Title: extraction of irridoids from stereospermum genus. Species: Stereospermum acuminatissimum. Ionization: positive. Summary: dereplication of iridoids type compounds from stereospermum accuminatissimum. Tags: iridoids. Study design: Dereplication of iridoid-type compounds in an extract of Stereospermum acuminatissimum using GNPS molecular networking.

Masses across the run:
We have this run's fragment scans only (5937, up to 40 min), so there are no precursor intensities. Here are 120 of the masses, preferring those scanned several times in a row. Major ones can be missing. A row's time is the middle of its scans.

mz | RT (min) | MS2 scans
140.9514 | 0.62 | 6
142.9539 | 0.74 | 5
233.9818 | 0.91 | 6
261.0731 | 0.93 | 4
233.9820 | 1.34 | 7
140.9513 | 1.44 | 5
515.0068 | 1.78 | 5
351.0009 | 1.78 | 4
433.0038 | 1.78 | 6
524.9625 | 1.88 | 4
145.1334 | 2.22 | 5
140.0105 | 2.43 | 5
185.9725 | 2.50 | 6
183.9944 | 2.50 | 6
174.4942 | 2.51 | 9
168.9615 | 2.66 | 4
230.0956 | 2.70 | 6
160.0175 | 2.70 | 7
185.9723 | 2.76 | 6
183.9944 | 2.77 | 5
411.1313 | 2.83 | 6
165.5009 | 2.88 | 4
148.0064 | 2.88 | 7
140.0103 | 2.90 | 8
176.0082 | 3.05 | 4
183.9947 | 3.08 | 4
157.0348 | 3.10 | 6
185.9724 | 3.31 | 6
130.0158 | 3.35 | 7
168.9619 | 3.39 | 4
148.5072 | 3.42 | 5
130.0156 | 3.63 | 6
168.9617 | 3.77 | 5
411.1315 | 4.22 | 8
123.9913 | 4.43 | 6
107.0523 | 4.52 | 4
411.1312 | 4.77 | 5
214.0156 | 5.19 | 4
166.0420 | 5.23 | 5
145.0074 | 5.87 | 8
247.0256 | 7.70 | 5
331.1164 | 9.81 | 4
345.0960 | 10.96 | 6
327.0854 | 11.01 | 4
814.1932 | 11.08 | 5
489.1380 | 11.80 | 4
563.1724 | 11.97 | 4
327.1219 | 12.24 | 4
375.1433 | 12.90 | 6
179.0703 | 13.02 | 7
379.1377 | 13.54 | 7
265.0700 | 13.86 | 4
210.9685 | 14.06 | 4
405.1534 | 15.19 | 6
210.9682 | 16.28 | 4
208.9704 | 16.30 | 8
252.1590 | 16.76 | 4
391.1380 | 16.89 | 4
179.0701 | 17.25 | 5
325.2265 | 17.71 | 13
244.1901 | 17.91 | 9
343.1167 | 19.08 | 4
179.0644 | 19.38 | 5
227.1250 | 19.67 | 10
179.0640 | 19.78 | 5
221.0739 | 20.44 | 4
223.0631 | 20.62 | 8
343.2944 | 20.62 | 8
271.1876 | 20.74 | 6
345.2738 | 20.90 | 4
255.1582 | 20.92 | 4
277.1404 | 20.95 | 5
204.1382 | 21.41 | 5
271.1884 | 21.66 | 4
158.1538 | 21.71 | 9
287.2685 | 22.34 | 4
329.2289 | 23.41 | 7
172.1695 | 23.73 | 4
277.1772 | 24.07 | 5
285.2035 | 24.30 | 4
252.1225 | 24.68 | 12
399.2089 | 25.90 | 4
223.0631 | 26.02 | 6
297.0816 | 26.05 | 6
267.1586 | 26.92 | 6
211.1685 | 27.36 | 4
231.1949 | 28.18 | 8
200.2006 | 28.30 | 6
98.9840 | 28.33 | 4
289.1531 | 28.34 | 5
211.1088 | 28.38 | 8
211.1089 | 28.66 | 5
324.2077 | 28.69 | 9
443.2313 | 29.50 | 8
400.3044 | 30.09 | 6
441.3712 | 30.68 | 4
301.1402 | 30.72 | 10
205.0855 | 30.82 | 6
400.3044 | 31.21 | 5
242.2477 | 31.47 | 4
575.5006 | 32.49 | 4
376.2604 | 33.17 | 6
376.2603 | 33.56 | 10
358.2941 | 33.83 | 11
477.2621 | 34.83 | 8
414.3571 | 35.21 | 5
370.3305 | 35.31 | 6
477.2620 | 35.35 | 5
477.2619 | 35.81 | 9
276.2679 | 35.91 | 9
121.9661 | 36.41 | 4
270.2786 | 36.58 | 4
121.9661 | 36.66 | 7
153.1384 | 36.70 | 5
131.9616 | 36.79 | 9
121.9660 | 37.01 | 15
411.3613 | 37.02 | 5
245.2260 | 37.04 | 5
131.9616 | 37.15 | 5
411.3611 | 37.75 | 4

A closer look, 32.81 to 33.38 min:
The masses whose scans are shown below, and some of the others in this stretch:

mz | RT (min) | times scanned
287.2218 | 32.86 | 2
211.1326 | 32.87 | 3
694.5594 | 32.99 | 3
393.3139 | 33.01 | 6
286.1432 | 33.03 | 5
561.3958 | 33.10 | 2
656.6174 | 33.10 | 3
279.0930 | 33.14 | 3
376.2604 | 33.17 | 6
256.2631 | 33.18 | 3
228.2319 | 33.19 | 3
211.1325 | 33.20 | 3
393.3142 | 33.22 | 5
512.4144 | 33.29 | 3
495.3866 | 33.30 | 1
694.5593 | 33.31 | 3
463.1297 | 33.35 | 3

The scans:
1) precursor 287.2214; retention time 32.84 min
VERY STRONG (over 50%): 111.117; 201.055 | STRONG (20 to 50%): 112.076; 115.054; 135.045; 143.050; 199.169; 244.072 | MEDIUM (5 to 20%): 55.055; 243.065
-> Small ions: 111.117 C8H15+, 55.055 C4H7+.

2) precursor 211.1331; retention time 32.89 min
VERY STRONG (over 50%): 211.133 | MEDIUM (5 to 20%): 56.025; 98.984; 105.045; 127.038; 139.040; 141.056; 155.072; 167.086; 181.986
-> Mass differences fit C4H8 to 155.072. Small ions: 139.040 C7H7O3+.

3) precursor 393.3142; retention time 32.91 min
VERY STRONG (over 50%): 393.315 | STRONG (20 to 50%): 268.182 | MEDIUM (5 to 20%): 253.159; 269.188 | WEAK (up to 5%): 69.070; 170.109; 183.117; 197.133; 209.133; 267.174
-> Likely formula C28H40O ([M+H]+, ion C28H41O+). Confidence 0.75.
Annotated peaks: m/z 393.315 C28H41O+ precursor | m/z 268.182 C19H24O+• | m/z 267.174 C19H23O+ | m/z 253.159 C18H21O+ | m/z 209.133 C16H17+ | m/z 197.133 C15H17+ | m/z 183.117 C14H15+ | m/z 170.109 C13H14+• | m/z 69.070 C5H9+
Possible structures for C28H40O [M+H]+ (probability): Ergosta-4,6,8(14),22-tetraen-3-one, CC(C)C(C)C=CC(C)C1CCC2=C3C=CC4=CC(=O)CCC4(C)C3CCC21C 0.50 | other 0.50

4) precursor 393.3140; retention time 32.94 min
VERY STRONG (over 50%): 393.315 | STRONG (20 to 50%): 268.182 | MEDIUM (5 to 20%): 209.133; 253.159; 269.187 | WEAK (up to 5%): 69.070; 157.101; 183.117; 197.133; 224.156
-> [M+H]+ of C28H40O; best candidate, uncertain: Ergosta-4,6,8(14),22-tetraen-3-one, CC(C)C(C)C=CC(C)C1CCC2=C3C=CC4=CC(=O)CCC4(C)C3CCC21C. This scan alone may not settle the call. Confidence 0.61.
Annotated peaks: m/z 393.315 C28H41O+ precursor | m/z 268.182 C19H24O+• | m/z 253.159 C18H21O+ | m/z 224.156 C17H20+• | m/z 209.133 C16H17+ | m/z 197.133 C15H17+ | m/z 183.117 C14H15+ | m/z 157.101 C12H13+ | m/z 69.070 C5H9+
Possible structures for C28H40O [M+H]+ (probability): Ergosta-4,6,8(14),22-tetraen-3-one, CC(C)C(C)C=CC(C)C1CCC2=C3C=CC4=CC(=O)CCC4(C)C3CCC21C 0.61 | other 0.39

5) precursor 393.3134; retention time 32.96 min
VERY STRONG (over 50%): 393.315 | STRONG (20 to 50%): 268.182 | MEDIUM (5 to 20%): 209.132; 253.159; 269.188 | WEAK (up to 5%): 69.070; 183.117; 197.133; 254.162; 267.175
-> [M+H]+ of C28H40O; best candidate, uncertain: Ergosta-4,6,8(14),22-tetraen-3-one, CC(C)C(C)C=CC(C)C1CCC2=C3C=CC4=CC(=O)CCC4(C)C3CCC21C. This scan alone may not settle the call. Confidence 0.60.
Annotated peaks: m/z 393.315 C28H41O+ precursor | m/z 268.182 C19H24O+• | m/z 267.175 C19H23O+ | m/z 253.159 C18H21O+ | m/z 209.132 C16H17+ | m/z 197.133 C15H17+ | m/z 183.117 C14H15+ | m/z 69.070 C5H9+
Possible structures for C28H40O [M+H]+ (probability): Ergosta-4,6,8(14),22-tetraen-3-one, CC(C)C(C)C=CC(C)C1CCC2=C3C=CC4=CC(=O)CCC4(C)C3CCC21C 0.60 | other 0.40

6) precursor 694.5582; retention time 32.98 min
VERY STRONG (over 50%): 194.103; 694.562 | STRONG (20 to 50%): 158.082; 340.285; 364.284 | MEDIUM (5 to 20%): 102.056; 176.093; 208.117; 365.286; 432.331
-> Not annotated.

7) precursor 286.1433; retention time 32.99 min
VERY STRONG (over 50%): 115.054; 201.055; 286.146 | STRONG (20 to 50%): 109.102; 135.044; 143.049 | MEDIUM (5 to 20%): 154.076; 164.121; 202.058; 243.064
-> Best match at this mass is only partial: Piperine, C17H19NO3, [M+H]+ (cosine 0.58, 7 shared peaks). Ranked ion formulas (unconfirmed): C17H20NO3+, score 0.61. Top candidate: [M+H]+ of C17H19NO3. Under C17H20NO3+: fragment formulas: 201.055 C12H9O3+, 143.049 C10H7O+, 135.044 C8H7O2+, 115.054 C9H7+.

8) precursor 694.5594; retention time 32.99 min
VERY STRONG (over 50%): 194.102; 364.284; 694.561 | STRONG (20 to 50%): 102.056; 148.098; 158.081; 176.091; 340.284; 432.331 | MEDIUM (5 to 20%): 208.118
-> Small ions: 158.081 C7H12NO3+.

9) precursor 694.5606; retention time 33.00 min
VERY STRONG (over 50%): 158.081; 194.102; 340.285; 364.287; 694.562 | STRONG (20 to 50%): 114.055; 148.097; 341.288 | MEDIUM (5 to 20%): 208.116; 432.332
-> Small ions: 158.081 C7H12NO3+, 148.097 C6H14NO3+, 114.055 C5H8NO2+.

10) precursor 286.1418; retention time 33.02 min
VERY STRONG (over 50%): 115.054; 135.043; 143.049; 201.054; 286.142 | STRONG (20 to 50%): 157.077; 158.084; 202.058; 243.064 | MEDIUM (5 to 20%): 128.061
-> Ion formula C17H20NO3+; adduct and structure open. This scan alone may not settle the call. Confidence 0.97.
Annotated peaks: m/z 286.142 C17H20NO3+ precursor | m/z 201.054 C12H9O3+ loss of C5H11N | m/z 143.049 C10H7O+ | m/z 135.043 C8H7O2+ | m/z 115.054 C9H7+

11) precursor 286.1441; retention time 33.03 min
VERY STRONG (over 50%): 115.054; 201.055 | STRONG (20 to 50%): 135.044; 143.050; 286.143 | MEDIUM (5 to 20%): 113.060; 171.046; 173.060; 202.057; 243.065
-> Ion formula C17H20NO3+; adduct and structure open. Confidence 0.96. Likely class: Benzodioxoles. This scan alone may not settle the call.
Annotated peaks: m/z 286.143 C17H20NO3+ precursor | m/z 201.055 C12H9O3+ loss of C5H11N | m/z 173.060 C11H9O2+ | m/z 143.050 C10H7O+ | m/z 135.044 C8H7O2+ | m/z 115.054 C9H7+ | m/z 113.060 C6H9O2+

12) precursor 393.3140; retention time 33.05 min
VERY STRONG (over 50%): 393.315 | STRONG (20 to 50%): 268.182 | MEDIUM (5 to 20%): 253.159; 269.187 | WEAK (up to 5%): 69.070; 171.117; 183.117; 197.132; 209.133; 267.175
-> Ion formula probably C28H41O+. This scan alone may not settle the call. Confidence 0.77.
Annotated peaks: m/z 393.315 C28H41O+ precursor | m/z 268.182 C19H24O+• | m/z 267.175 C19H23O+ | m/z 253.159 C18H21O+ | m/z 209.133 C16H17+ | m/z 197.132 C15H17+ | m/z 183.117 C14H15+ | m/z 171.117 C13H15+ | m/z 69.070 C5H9+
Possible structures for C28H40O [M+H]+ (probability): Ergosta-4,6,8(14),22-tetraen-3-one, CC(C)C(C)C=CC(C)C1CCC2=C3C=CC4=CC(=O)CCC4(C)C3CCC21C 0.47 | other 0.53

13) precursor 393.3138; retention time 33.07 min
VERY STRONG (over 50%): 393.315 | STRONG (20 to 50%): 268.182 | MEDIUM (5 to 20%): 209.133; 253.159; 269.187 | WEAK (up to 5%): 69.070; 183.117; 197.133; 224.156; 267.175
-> [M+H]+ of C28H40O; best candidate, uncertain: Ergosta-4,6,8(14),22-tetraen-3-one, CC(C)C(C)C=CC(C)C1CCC2=C3C=CC4=CC(=O)CCC4(C)C3CCC21C. This scan alone may not settle the call. Confidence 0.50.
Annotated peaks: m/z 393.315 C28H41O+ precursor | m/z 268.182 C19H24O+• | m/z 267.175 C19H23O+ | m/z 253.159 C18H21O+ | m/z 209.133 C16H17+ | m/z 197.133 C15H17+ | m/z 183.117 C14H15+ | m/z 69.070 C5H9+
Possible structures for C28H40O [M+H]+ (probability): Ergosta-4,6,8(14),22-tetraen-3-one, CC(C)C(C)C=CC(C)C1CCC2=C3C=CC4=CC(=O)CCC4(C)C3CCC21C 0.50 | other 0.50

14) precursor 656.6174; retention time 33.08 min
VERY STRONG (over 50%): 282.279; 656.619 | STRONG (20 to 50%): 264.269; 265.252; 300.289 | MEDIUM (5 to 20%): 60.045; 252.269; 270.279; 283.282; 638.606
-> Likely formula C40H81NO5 ([M+H]+, ion C40H82NO5+). Confidence 0.95.
Annotated peaks: m/z 656.619 C40H82NO5+ precursor | m/z 638.606 C40H80NO4+ loss of H2O | m/z 300.289 C18H38NO2+ | m/z 282.279 C18H36NO+ | m/z 270.279 C17H36NO+ | m/z 265.252 C18H33O+ | m/z 264.269 C18H34N+ | m/z 252.269 C17H34N+ | m/z 60.045 C2H6NO+

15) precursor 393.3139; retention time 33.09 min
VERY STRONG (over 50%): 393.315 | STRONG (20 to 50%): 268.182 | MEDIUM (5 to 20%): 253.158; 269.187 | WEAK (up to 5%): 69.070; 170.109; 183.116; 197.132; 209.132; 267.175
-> [M+H]+ of C28H40O; best candidate, uncertain: Ergosta-4,6,8(14),22-tetraen-3-one, CC(C)C(C)C=CC(C)C1CCC2=C3C=CC4=CC(=O)CCC4(C)C3CCC21C. This scan alone may not settle the call. Confidence 0.52.
Annotated peaks: m/z 393.315 C28H41O+ precursor | m/z 268.182 C19H24O+• | m/z 267.175 C19H23O+ | m/z 253.158 C18H21O+ | m/z 209.132 C16H17+ | m/z 197.132 C15H17+ | m/z 183.116 C14H15+ | m/z 170.109 C13H14+• | m/z 69.070 C5H9+
Possible structures for C28H40O [M+H]+ (probability): Ergosta-4,6,8(14),22-tetraen-3-one, CC(C)C(C)C=CC(C)C1CCC2=C3C=CC4=CC(=O)CCC4(C)C3CCC21C 0.52 | other 0.48

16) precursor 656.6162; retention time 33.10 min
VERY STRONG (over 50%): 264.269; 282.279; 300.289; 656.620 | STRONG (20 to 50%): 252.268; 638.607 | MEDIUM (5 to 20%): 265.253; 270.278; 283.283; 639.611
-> Likely formula C40H81NO5 ([M+H]+, ion C40H82NO5+). Confidence 0.95.
Annotated peaks: m/z 656.620 C40H82NO5+ precursor | m/z 638.607 C40H80NO4+ loss of H2O | m/z 300.289 C18H38NO2+ | m/z 282.279 C18H36NO+ | m/z 265.253 C18H33O+ | m/z 264.269 C18H34N+ | m/z 252.268 C17H34N+

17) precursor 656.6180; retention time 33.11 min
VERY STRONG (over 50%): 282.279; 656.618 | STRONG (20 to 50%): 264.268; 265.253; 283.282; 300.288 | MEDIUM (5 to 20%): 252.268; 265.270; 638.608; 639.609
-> Likely formula C40H81NO5 ([M+H]+, ion C40H82NO5+). Confidence 0.97.
Annotated peaks: m/z 656.618 C40H82NO5+ precursor | m/z 638.608 C40H80NO4+ loss of H2O | m/z 282.279 C18H36NO+ | m/z 265.253 C18H33O+ | m/z 264.268 C18H34N+ | m/z 252.268 C17H34N+

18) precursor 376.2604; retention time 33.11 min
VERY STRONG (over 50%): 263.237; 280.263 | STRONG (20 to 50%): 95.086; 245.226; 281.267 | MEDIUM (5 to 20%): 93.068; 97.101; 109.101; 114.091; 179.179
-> Small ions: 114.091 C6H12NO+, 109.101 C8H13+, 97.101 C7H13+, 95.086 C7H11+.

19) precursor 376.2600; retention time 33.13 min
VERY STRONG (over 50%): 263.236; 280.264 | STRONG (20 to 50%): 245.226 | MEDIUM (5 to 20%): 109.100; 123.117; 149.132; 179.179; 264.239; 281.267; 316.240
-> Mass differences fit C2H4O2 to 316.240. Small ions: 149.132 C11H17+, 123.117 C9H15+.

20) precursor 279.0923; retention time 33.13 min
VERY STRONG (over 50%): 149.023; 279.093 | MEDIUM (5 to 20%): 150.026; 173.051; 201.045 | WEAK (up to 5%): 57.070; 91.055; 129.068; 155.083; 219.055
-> Ion formula probably C18H16OP+. Much of the strong signal is not assigned to this ion.

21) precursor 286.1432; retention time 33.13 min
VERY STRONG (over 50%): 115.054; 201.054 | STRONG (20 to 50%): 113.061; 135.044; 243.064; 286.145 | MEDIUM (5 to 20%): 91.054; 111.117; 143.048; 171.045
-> Ion formula C17H20NO3+; adduct and structure open. Confidence 1.00.
Annotated peaks: m/z 286.145 C17H20NO3+ precursor | m/z 201.054 C12H9O3+ loss of C5H11N | m/z 171.045 C11H7O2+ | m/z 143.048 C10H7O+ | m/z 135.044 C8H7O2+ | m/z 115.054 C9H7+ | m/z 111.117 C8H15+ | m/z 91.054 C7H7+

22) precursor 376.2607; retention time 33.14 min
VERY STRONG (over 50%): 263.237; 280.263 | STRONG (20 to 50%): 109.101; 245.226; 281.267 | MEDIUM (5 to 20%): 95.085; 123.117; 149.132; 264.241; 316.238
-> Small ions: 123.117 C9H15+, 109.101 C8H13+, 95.085 C7H11+.

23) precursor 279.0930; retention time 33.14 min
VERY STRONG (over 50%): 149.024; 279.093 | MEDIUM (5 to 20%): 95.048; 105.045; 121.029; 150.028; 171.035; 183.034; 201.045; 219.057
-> Ion formula probably C18H16OP+. Much of the strong signal is not assigned to this ion.

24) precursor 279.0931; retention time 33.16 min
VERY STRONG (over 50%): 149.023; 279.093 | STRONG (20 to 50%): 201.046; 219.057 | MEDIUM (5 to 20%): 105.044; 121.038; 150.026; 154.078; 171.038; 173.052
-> Ion formula probably C18H16OP+.

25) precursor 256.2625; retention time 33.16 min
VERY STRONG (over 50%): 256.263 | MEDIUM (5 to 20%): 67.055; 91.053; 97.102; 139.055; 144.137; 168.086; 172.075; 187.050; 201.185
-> Ion formula probably C16H34NO+. This scan alone may not settle the call.

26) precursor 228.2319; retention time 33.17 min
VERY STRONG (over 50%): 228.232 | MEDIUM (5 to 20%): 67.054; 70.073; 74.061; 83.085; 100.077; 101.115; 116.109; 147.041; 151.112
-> Ion formula probably C14H30NO+. This scan alone may not settle the call.

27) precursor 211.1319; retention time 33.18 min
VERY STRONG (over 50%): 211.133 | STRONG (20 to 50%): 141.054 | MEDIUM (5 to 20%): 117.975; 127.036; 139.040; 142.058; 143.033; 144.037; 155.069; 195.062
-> Mass differences fit C4H8 to 155.069.

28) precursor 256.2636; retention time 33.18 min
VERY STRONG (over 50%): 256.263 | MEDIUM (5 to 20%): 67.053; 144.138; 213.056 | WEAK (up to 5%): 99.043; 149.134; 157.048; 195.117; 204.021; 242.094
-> Ion formula probably C16H34NO+. This scan alone may not settle the call.

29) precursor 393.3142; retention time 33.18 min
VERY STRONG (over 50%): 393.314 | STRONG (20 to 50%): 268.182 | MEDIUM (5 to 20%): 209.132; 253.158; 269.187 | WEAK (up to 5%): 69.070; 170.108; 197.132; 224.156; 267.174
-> Ion formula probably C28H41O+. This scan alone may not settle the call. Confidence 0.88.
Annotated peaks: m/z 393.314 C28H41O+ precursor | m/z 268.182 C19H24O+• | m/z 267.174 C19H23O+ | m/z 253.158 C18H21O+ | m/z 224.156 C17H20+• | m/z 209.132 C16H17+ | m/z 197.132 C15H17+ | m/z 170.108 C13H14+• | m/z 69.070 C5H9+
Possible structures for C28H40O [M+H]+ (probability): Ergosta-4,6,8(14),22-tetraen-3-one, CC(C)C(C)C=CC(C)C1CCC2=C3C=CC4=CC(=O)CCC4(C)C3CCC21C 0.33 | other 0.67

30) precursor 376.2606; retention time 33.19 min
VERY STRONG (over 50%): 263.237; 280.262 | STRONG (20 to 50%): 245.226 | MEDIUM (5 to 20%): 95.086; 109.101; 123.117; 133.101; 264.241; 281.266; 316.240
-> Mass differences fit C2H4O2 to 316.240. Small ions: 133.101 C10H13+, 123.117 C9H15+, 109.101 C8H13+, 95.086 C7H11+.

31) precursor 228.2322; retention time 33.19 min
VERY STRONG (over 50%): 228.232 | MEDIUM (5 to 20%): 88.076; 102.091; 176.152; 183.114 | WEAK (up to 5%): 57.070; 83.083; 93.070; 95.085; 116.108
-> Ion formula probably C14H30NO+.

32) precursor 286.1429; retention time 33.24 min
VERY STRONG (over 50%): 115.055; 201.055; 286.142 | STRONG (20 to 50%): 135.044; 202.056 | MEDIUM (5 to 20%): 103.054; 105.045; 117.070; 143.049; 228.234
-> Ion formula C17H20NO3+; adduct and structure open. Confidence 1.00. Likely class: Benzodioxoles.
Annotated peaks: m/z 286.142 C17H20NO3+ precursor | m/z 201.055 C12H9O3+ loss of C5H11N | m/z 143.049 C10H7O+ | m/z 135.044 C8H7O2+ | m/z 117.070 C9H9+ | m/z 115.055 C9H7+ | m/z 103.054 C8H7+

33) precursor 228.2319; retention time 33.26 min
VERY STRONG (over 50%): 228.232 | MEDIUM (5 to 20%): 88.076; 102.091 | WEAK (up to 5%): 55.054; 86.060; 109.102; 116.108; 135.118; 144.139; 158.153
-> Ion formula C14H30NO+; adduct and structure open. Confidence 0.97.
Annotated peaks: m/z 228.232 C14H30NO+ precursor | m/z 158.153 C9H20NO+ loss of C5H10 | m/z 144.139 C8H18NO+ loss of C6H12 | m/z 116.108 C6H14NO+ | m/z 109.102 C8H13+ | m/z 102.091 C5H12NO+ | m/z 88.076 C4H10NO+ | m/z 86.060 C4H8NO+ | m/z 55.054 C4H7+
Possible structures for C14H29NO [M+H]+ (probability): Tetradecanamide, CCCCCCCCCCCCCC(N)=O 0.24 | NN-Dimethyllauramide, CCCCCCCCCCCC(=O)N(C)C 0.07 | N-decylbutanamide, CCCCCCCCCCNC(=O)CCC 0.05 | other 0.64

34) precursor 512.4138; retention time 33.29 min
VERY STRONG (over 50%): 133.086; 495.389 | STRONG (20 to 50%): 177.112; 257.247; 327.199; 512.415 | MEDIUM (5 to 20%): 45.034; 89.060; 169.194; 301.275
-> Tentatively Dodecylheptaglycol, CCCCCCCCCCCCOCCOCCOCCOCCOCCOCCOCCO or a related isomer (C26H54O8, [M+NH4]+). Confidence 0.65.
Annotated peaks: m/z 512.415 C26H58NO8+ precursor | m/z 495.389 C26H55O8+ loss of NH3 | m/z 257.247 C16H33O2+ | m/z 177.112 C8H17O4+ | m/z 133.086 C6H13O3+ | m/z 89.060 C4H9O2+ | m/z 45.034 C2H5O+

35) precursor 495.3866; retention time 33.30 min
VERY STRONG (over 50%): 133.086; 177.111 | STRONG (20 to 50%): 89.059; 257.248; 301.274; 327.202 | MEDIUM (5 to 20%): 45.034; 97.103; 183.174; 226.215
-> Elutes with scan 34, and together they fit one molecule, C26H54O8, as [M+NH4]+ there and [M+H]+ here. The ion is then C26H55O8+.
Annotated peaks: m/z 327.202 C14H31O8+ | m/z 301.274 C18H37O3+ | m/z 257.248 C16H33O2+ | m/z 183.174 C12H23O+ | m/z 133.086 C6H13O3+ | m/z 89.059 C4H9O2+ | m/z 45.034 C2H5O+
Possible structures for C26H54O8 [M+H]+ (probability): Dodecylheptaglycol, CCCCCCCCCCCCOCCOCCOCCOCCOCCOCCOCCO 0.38 | other 0.62

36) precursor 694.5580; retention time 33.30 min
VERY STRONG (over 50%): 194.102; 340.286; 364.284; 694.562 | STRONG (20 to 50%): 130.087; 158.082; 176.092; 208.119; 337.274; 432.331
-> Ranked ion formulas (unconfirmed): C41H76NO7+, score 0.56. Top candidate: [M+H]+ of C41H75NO7. Under C41H76NO7+: assigned product ions: 432.331 C23H46NO6+, 364.284 C22H38NO3+, 340.286 C20H38NO3+, 337.274 C21H37O3+, 208.119 C8H18NO5+, 194.102 C7H16NO5+, 176.092 C7H14NO4+, 158.082 C7H12NO3+, 130.087 C6H12NO2+.

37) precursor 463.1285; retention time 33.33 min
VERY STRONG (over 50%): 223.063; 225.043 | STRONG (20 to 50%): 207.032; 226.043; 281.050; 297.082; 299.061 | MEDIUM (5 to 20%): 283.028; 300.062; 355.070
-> Not annotated.

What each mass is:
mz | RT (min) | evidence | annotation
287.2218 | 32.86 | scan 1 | no label
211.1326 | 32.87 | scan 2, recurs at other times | no label (perhaps background, or a peak's tail)
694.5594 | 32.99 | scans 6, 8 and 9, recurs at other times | no label (perhaps background, or a peak's tail)
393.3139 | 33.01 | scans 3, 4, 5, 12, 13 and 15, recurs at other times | tentatively Ergosta-4,6,8(14),22-tetraen-3-one, C28H40O [M+H]+ (perhaps background, or a peak's tail)
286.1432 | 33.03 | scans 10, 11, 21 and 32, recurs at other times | probably C17H20NO3+ (perhaps background, or a peak's tail)
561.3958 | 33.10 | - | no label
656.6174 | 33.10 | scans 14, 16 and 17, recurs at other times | probably C40H81NO5 [M+H]+ (perhaps background, or a peak's tail)
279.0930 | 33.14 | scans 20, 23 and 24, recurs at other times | tentatively C18H16OP+ (the spectrum may be mixed) (perhaps background, or a peak's tail)
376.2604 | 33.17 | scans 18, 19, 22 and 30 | no label
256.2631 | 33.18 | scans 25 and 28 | tentatively C16H34NO+
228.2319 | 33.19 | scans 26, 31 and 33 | tentatively C14H30NO+
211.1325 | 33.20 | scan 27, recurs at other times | no label (perhaps background, or a peak's tail)
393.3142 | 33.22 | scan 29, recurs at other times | tentatively C28H41O+ (perhaps background, or a peak's tail)
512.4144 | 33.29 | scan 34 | tentatively Dodecylheptaglycol or an isomer, C26H54O8 [M+NH4]+, usually a lab contaminant
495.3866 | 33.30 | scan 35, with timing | probably [M+H]+ of the molecule that gives 512.4144 (tentatively Dodecylheptaglycol or an isomer), usually a lab contaminant
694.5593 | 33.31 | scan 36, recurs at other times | no label (perhaps background, or a peak's tail)
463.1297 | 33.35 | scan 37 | no label

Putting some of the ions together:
- At 33.29 min, 2 masses probably come from one molecule, tentatively Dodecylheptaglycol or an isomer (C26H54O8), usually a lab contaminant: 512.4144 [M+NH4]+ and 495.3866 [M+H]+.